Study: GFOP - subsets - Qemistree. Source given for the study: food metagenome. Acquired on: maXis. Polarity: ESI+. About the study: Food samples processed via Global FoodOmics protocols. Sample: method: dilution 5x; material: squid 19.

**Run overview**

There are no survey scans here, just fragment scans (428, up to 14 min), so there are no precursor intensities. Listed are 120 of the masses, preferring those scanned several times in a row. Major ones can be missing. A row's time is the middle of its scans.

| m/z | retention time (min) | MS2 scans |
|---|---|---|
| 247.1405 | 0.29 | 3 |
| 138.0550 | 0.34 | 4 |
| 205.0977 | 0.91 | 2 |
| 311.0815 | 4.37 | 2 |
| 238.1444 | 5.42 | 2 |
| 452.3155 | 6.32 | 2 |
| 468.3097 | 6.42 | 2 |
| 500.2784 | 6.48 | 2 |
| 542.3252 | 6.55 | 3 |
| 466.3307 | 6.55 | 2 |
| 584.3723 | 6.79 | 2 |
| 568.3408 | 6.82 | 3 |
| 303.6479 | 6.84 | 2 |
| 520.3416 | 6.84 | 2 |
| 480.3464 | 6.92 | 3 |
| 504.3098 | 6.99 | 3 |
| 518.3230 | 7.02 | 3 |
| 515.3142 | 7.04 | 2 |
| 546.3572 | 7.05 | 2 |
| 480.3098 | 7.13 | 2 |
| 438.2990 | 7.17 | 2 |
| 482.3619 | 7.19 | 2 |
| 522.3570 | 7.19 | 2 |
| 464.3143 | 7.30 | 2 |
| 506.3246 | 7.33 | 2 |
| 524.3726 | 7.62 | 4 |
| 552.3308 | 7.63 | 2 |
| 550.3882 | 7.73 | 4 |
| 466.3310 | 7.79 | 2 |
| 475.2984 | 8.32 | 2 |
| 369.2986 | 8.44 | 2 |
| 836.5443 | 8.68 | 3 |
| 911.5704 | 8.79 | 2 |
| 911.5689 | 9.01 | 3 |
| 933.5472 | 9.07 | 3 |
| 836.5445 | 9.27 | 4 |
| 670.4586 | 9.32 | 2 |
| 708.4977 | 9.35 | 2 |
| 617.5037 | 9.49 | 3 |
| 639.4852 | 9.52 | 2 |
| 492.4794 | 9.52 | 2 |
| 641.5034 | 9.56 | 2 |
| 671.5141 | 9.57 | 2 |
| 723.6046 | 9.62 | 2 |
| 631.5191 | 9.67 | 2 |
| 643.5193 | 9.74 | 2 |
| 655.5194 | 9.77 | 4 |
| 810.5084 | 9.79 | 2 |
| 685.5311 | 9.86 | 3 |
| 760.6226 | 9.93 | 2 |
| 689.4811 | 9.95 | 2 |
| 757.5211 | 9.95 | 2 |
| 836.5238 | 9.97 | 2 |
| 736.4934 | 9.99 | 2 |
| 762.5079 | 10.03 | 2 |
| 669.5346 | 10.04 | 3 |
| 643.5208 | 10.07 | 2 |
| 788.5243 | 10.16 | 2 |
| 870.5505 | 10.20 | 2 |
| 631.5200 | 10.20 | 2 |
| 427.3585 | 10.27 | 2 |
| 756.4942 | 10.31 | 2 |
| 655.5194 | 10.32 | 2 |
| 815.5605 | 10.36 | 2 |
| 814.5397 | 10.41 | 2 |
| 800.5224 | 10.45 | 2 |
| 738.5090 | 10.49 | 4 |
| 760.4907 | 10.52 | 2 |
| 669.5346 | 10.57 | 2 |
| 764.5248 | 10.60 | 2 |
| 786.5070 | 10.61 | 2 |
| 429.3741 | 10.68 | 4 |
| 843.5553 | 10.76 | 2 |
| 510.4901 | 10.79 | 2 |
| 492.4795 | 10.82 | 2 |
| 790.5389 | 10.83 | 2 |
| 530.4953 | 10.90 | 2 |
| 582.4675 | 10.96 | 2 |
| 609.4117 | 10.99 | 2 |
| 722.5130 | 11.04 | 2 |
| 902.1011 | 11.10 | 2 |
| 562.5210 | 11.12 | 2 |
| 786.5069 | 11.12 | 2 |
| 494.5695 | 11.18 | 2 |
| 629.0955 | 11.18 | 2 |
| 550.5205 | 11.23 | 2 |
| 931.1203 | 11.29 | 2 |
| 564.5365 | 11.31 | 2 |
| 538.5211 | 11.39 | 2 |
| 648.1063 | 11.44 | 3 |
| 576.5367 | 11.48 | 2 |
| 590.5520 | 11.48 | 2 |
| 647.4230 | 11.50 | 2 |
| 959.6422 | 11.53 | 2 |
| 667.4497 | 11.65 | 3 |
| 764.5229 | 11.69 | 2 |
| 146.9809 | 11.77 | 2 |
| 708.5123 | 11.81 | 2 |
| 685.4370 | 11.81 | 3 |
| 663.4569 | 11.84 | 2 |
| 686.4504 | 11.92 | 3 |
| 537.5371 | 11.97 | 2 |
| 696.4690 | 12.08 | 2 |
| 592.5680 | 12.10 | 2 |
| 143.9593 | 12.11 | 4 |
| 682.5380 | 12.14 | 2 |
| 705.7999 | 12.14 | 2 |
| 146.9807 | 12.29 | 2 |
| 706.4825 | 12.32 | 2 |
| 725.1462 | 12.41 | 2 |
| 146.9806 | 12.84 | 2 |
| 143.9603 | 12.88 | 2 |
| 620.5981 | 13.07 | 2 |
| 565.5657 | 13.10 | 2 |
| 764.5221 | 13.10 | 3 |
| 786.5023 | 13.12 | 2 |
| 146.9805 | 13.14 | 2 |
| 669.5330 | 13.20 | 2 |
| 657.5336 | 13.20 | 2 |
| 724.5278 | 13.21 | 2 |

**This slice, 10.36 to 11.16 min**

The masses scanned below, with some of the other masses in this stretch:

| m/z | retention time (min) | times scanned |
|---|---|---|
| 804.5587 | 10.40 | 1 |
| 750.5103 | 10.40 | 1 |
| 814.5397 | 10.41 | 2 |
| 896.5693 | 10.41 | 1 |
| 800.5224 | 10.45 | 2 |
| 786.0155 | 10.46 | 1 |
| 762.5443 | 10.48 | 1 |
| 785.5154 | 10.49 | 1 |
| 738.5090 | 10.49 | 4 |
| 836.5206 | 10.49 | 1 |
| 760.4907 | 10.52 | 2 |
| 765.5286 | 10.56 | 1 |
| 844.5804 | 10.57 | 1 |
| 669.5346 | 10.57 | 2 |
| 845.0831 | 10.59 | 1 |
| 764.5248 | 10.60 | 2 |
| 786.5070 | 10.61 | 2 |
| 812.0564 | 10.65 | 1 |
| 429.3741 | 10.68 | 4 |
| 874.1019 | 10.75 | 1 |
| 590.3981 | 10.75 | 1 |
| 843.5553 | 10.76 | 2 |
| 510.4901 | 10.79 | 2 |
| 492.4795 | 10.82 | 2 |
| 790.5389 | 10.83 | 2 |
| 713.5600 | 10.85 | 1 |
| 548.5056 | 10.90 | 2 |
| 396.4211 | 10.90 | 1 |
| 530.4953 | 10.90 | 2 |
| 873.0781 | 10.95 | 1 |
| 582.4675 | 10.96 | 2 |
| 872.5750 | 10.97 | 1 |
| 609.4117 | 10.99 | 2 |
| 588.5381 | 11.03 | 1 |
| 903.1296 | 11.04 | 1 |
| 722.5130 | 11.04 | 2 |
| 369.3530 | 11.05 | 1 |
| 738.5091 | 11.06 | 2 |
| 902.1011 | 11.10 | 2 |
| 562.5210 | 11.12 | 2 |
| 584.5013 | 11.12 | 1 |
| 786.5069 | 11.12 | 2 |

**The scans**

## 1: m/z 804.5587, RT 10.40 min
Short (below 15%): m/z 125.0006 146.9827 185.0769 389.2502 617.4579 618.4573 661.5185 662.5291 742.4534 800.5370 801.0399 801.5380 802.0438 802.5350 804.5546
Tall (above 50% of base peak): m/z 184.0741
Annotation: Fragments are those of a phosphatidylcholine. Mass fits PC 38:7, C46H78NO8P, as [M+H]+.

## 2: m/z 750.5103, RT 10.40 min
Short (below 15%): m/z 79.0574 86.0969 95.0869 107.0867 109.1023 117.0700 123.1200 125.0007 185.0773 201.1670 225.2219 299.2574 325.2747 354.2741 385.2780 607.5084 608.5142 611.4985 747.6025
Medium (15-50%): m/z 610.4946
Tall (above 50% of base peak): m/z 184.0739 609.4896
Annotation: The ion is C42H73NO8P+. (p = 0.99). Likely class: Glycerophospholipids.
Peak formulas, by exact mass:
225.2219 C15H29O+

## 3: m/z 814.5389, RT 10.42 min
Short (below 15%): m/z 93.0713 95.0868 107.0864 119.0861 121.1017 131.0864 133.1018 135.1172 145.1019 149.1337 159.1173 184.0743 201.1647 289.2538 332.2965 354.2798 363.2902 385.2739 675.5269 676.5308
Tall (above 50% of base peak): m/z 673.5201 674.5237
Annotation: phosphatidylethanolamine; PE 42:9; C47H76NO8P; [M+H]+.
Peak formulas, by exact mass:
289.2538 C20H33O+
363.2902 C23H39O3+
385.2739 C18H42O6P+

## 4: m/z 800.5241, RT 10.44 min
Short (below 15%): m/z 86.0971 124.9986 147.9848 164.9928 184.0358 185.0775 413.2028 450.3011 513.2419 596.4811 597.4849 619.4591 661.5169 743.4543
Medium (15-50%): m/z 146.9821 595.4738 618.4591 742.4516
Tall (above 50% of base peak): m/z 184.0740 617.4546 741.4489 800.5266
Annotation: The ion is C44H76NNaO8P+. (p = 0.98). Likely class: Glycerophospholipids.
Peak formulas, by exact mass:
86.0971 C5H12N+
146.9821 C2H5NaO4P+
164.9928 C2H7NaO5P+
513.2419 C27H39NaO6P+
741.4489 C41H67NaO8P+ (C3H9N lost)
800.5266 C44H76NNaO8P+ (precursor)

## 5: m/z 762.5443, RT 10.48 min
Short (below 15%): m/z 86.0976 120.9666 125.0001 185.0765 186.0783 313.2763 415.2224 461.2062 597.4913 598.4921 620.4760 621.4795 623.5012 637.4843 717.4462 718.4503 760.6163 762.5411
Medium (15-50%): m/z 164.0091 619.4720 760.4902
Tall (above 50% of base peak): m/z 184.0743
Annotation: ether phosphatidylcholine; PC O-36:7; C44H76NO7P; [M+H]+.
Peak formulas, by exact mass:
619.4720 C34H68O7P+ (C10H9N lost)
762.5411 C44H77NO7P+ (precursor)

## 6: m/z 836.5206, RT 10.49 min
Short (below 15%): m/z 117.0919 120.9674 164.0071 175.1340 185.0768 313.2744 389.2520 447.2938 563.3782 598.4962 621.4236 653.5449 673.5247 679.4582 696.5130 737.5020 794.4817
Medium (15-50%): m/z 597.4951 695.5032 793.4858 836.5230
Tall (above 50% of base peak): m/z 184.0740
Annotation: Tentative composition C47H76NNaO8P+. (p = 0.90). Likely class: Glycerophospholipids. Another ion of the same compound would help confirm this.
Peak formulas, by exact mass:
117.0919 C6H13O2+
175.1340 C9H19O3+
313.2744 C19H37O3+
563.3782 C36H51O5+
673.5247 C45H69O4+ (C2H7NNaO4P lost)
793.4858 C45H71NaO8P+ (C2H5N lost)
836.5230 C47H76NNaO8P+ (precursor)

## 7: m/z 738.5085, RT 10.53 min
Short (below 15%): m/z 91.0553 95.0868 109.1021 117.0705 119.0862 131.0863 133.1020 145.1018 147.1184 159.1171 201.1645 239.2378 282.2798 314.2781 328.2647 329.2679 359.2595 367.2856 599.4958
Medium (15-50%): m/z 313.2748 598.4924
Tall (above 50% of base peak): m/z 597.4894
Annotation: Fragments are those of a phosphatidylethanolamine. Mass fits PE 36:5, C41H72NO8P, as [M+H]+.
Peak formulas, by exact mass:
239.2378 C16H31O+
313.2748 C19H37O3+
328.2647 C22H34NO+

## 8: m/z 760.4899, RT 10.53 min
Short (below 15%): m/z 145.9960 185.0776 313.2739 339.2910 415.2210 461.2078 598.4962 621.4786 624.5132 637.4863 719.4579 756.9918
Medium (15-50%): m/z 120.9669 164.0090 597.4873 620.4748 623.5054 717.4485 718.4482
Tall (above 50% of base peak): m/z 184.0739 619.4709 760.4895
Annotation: Elutes with scan 7, and the two masses fit one molecule, C41H72NO8P, as [M+H]+ there and [M+Na]+ here. So this ion is probably C41H72NNaO8P+.
Peak formulas, by exact mass:
164.0090 C2H8NNaO4P+
339.2910 C21H39O3+
461.2078 C23H35NaO6P+
623.5054 C39H68NaO4+ (C2H4NO4P lost)
717.4485 C39H67NaO8P+ (C2H5N lost)
718.4482 C38H66NNaO8P+ (C3H6 lost)
760.4895 C41H72NNaO8P+ (precursor)

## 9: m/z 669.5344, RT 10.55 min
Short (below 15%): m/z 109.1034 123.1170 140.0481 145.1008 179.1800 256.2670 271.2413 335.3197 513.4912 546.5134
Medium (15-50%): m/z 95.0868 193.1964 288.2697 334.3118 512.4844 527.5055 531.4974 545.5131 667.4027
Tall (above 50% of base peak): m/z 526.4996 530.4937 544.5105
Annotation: By mass alone: 123.1170 C9H15+, 95.0868 C7H11+. Formula candidates: C38H74N2O5P+, score 0.34.

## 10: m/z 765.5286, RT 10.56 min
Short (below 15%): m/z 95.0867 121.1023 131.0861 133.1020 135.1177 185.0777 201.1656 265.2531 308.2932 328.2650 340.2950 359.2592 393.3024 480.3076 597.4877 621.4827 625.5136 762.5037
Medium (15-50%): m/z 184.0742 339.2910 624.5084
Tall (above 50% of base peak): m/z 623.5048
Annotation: The ion is C43H75NO8P+. What was isolated is the M+1 isotope of that ion.

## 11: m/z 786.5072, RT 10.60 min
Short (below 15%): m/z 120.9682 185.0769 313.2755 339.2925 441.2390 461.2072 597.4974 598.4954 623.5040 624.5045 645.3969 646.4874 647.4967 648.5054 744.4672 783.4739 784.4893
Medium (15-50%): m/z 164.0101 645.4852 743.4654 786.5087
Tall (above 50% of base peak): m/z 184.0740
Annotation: The ion is C43H74NNaO8P+. (p = 0.98). Likely class: Glycerophospholipids.
Peak formulas, by exact mass:
164.0101 C2H8NNaO4P+
743.4654 C41H69NaO8P+ (C2H5N lost)
786.5087 C43H74NNaO8P+ (precursor)

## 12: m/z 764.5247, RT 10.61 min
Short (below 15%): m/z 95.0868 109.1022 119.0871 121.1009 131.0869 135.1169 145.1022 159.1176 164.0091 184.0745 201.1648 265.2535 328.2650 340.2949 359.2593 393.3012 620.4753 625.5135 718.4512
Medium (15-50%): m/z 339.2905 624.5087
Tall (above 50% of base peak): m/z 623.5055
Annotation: The ion is C43H75NO8P+.

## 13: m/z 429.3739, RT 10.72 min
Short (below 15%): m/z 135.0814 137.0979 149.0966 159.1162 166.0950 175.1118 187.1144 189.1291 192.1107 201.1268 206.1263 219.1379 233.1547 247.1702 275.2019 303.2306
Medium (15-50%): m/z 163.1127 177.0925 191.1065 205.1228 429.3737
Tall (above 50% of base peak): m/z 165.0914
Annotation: Ion C29H49O2+, likely [M+H]+ of C29H48O2; structure open. (p = 0.73). Likely class: Prenol lipids.
Peak formulas, by exact mass:
149.0966 C10H13O+
163.1127 C11H15O+
165.0914 C10H13O2+
177.0925 C11H13O2+
205.1228 C13H17O2+
233.1547 C15H21O2+ (C14H28 lost)
429.3737 C29H49O2+ (precursor)

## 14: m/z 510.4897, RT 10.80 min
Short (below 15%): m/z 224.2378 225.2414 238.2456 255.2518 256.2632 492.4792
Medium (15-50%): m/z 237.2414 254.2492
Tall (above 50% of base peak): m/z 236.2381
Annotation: Likely the lipid Cer 32:1;O2 (C32H63NO3, [M+H]+). (p = 0.84).
Peak formulas, by exact mass:
224.2378 C15H30N+
236.2381 C16H30N+
254.2492 C16H32NO+

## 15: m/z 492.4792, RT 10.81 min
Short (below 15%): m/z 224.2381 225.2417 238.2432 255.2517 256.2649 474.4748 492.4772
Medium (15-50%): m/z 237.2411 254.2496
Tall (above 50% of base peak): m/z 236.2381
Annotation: Appears at about the same time as scan 14, and together they fit one molecule, C32H63NO3, as [M+H]+ there and [M+H-H2O]+ here. Tentatively the lipid Cer 32:1;O2 (C32H63NO3, [M+H-H2O]+). (p = 0.67).
Peak formulas, by exact mass:
224.2381 C15H30N+
236.2381 C16H30N+
254.2496 C16H32NO+
492.4772 C32H62NO2+ (precursor)

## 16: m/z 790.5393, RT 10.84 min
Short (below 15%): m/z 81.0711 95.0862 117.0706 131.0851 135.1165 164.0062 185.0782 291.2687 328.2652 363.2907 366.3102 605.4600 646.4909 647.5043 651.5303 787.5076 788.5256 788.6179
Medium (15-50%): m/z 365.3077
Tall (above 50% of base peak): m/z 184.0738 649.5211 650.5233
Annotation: The ion is C45H77NO8P+. (p = 1.00). Likely class: Glycerophospholipids.
Peak formulas, by exact mass:
291.2687 C20H35O+
328.2652 C22H34NO+
363.2907 C23H39O3+
365.3077 C23H41O3+

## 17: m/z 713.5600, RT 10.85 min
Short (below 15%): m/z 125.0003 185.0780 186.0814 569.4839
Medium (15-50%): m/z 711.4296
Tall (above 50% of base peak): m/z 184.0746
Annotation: Tentative composition C40H78N2O6P+. (p = 0.88) Likely class: Sphingolipids.

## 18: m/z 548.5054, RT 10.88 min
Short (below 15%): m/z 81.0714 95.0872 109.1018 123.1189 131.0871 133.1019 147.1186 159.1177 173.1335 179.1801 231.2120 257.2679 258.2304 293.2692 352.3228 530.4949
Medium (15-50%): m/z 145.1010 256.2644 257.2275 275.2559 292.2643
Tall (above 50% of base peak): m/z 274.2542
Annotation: Ion C35H66NO3+, likely [M+H]+ of C35H65NO3; structure open. (p = 0.98). Likely class: Sphingolipids.
Peak formulas, by exact mass:
109.1018 C8H13+
131.0871 C10H11+
133.1019 C10H13+
145.1010 C11H13+
147.1186 C11H15+
159.1177 C12H15+
173.1335 C13H17+
179.1801 C13H23+
231.2120 C17H27+
256.2644 C16H34NO+
257.2275 C19H29+
274.2542 C19H32N+
292.2643 C19H34NO+
352.3228 C22H42NO2+ (C13H24O lost)
530.4949 C35H64NO2+ (H2O lost)

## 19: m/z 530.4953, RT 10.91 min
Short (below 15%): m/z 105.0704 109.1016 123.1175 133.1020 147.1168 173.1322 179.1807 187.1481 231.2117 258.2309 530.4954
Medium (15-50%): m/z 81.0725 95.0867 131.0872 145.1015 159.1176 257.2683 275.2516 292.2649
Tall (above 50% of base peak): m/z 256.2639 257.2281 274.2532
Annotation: Appears at about the same time as scan 18, and together they fit one molecule, C35H65NO3, as [M+H]+ there and [M+H-H2O]+ here. So this ion is probably C35H64NO2+.
Peak formulas, by exact mass:
95.0867 C7H11+
105.0704 C8H9+
109.1016 C8H13+
123.1175 C9H15+
131.0872 C10H11+
133.1020 C10H13+
145.1015 C11H13+
147.1168 C11H15+
159.1176 C12H15+
179.1807 C13H23+
231.2117 C17H27+
256.2639 C16H34NO+
257.2281 C19H29+
292.2649 C19H34NO+
530.4954 C35H64NO2+ (precursor)

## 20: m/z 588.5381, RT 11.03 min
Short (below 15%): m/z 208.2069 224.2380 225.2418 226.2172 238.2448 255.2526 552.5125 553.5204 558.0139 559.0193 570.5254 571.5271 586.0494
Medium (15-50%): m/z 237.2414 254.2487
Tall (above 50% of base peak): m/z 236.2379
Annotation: Formula candidates: C38H70NO3+, score 0.91. Top candidate: [M+H]+ of C38H69NO3. Under C38H70NO3+: assigned product ions: 570.5254 C38H68NO2+, 254.2487 C16H32NO+, 236.2379 C16H30N+, 224.2380 C15H30N+, 208.2069 C14H26N+.

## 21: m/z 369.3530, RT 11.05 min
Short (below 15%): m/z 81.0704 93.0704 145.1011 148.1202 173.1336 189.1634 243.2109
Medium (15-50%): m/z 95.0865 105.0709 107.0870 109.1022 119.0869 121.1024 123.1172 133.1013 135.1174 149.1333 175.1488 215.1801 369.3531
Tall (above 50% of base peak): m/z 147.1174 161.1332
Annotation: The ion is C27H45+. (p = 1.00). Likely class: Steroids and steroid derivatives.
Peak formulas, by exact mass:
81.0704 C6H9+
93.0704 C7H9+
95.0865 C7H11+
105.0709 C8H9+
107.0870 C8H11+
109.1022 C8H13+
119.0869 C9H11+
121.1024 C9H13+
123.1172 C9H15+
133.1013 C10H13+
135.1174 C10H15+
145.1011 C11H13+
147.1174 C11H15+
149.1333 C11H17+
161.1332 C12H17+
173.1336 C13H17+ (C14H28 lost)
175.1488 C13H19+ (C14H26 lost)
215.1801 C16H23+ (C11H22 lost)
369.3531 C27H45+ (precursor)

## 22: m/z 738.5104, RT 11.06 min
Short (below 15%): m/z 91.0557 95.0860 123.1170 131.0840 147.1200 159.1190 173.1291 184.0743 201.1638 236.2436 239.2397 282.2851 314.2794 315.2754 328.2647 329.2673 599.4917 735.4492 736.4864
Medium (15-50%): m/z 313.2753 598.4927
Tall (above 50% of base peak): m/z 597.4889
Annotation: Fragments are those of a phosphatidylethanolamine. Mass fits PE 36:5, C41H72NO8P, as [M+H]+.
Peak formulas, by exact mass:
313.2753 C19H37O3+
328.2647 C22H34NO+

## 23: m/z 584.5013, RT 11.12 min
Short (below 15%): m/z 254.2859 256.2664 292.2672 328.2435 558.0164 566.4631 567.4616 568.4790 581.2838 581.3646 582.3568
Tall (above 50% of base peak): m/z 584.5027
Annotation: The ion is C36H67NNaO3+. Another ion of the same compound would help confirm this.

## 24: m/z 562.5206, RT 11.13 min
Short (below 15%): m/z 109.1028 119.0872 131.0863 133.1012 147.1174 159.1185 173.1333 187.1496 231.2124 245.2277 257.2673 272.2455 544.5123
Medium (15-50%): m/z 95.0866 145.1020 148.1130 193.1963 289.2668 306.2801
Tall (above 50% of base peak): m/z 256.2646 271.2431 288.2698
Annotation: Ion C36H68NO3+, likely [M+H]+ of C36H67NO3; structure open. (p = 0.94).
Peak formulas, by exact mass:
95.0866 C7H11+
109.1028 C8H13+
119.0872 C9H11+
131.0863 C10H11+
133.1012 C10H13+
145.1020 C11H13+
147.1174 C11H15+
148.1130 C10H14N+
159.1185 C12H15+
173.1333 C13H17+
187.1496 C14H19+
193.1963 C14H25+
231.2124 C17H27+
245.2277 C18H29+
256.2646 C16H34NO+
271.2431 C20H31+
288.2698 C20H34N+
306.2801 C20H36NO+
544.5123 C36H66NO2+ (H2O lost)

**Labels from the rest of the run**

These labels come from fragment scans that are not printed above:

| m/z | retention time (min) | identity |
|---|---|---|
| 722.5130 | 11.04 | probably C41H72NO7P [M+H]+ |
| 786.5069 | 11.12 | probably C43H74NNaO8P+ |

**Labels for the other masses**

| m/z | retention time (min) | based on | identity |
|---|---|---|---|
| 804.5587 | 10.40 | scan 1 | PC 38:7, C46H78NO8P [M+H]+ |
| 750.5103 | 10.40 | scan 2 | C42H73NO8P+ |
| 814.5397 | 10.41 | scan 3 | PE 42:9, C47H76NO8P [M+H]+ |
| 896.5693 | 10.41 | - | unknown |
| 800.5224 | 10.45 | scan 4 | C44H76NNaO8P+ |
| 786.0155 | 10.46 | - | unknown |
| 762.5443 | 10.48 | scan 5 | PC O-36:7, C44H76NO7P [M+H]+ |
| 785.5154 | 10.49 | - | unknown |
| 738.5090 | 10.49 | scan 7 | PE 36:5, C41H72NO8P [M+H]+ |
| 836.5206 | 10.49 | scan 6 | tentatively C47H76NNaO8P+ |
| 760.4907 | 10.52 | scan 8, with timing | probably [M+Na]+ of the molecule that gives 738.5090 (PE 36:5) |
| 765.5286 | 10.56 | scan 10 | perhaps an isotope peak of C43H75NO8P+ |
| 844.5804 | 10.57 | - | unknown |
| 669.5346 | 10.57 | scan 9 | unknown |
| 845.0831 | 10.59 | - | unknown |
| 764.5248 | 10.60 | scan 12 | probably C43H75NO8P+ |
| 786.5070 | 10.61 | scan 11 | C43H74NNaO8P+ |
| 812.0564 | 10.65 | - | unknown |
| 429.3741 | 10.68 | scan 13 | probably C29H48O2 [M+H]+ |
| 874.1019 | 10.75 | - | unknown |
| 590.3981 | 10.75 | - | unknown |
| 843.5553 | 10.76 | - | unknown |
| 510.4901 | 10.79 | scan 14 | likely Cer 32:1;O2, C32H63NO3 [M+H]+ |
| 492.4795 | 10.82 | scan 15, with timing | probably [M+H-H2O]+ of the molecule that gives 510.4901 (likely Cer 32:1;O2) |
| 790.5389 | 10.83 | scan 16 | C45H77NO8P+ |
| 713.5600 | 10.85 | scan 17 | tentatively C40H78N2O6P+ |
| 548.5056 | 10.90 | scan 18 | probably C35H65NO3 [M+H]+ |
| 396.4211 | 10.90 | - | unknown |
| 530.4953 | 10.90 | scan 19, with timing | probably [M+H-H2O]+ of the molecule that gives 548.5056 (C35H65NO3) |
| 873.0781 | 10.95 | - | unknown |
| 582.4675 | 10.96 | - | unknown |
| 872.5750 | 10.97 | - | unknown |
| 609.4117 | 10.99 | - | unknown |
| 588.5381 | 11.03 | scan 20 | unknown |
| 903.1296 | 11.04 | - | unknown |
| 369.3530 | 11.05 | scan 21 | C27H45+ |
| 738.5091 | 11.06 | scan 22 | PE 36:5, C41H72NO8P [M+H]+ |
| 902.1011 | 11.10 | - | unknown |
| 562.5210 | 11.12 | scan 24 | probably C36H67NO3 [M+H]+ |
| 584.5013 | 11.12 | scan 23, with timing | probably [M+Na]+ of the molecule that gives 562.5210 (C36H67NO3) |

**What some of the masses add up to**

- At 10.49 min, 2 masses probably come from one molecule, PE 36:5 (C41H72NO8P): 738.5090 [M+H]+ and 760.4907 [M+Na]+.
- At 10.79 min, 2 masses probably come from one molecule, likely Cer 32:1;O2 (C32H63NO3): 510.4901 [M+H]+ and 492.4795 [M+H-H2O]+.
- At 10.90 min, 2 masses probably come from one molecule, C35H65NO3: 548.5056 [M+H]+ and 530.4953 [M+H-H2O]+.
- At 11.12 min, 2 masses probably come from one molecule, C36H67NO3: 562.5210 [M+H]+ and 584.5013 [M+Na]+.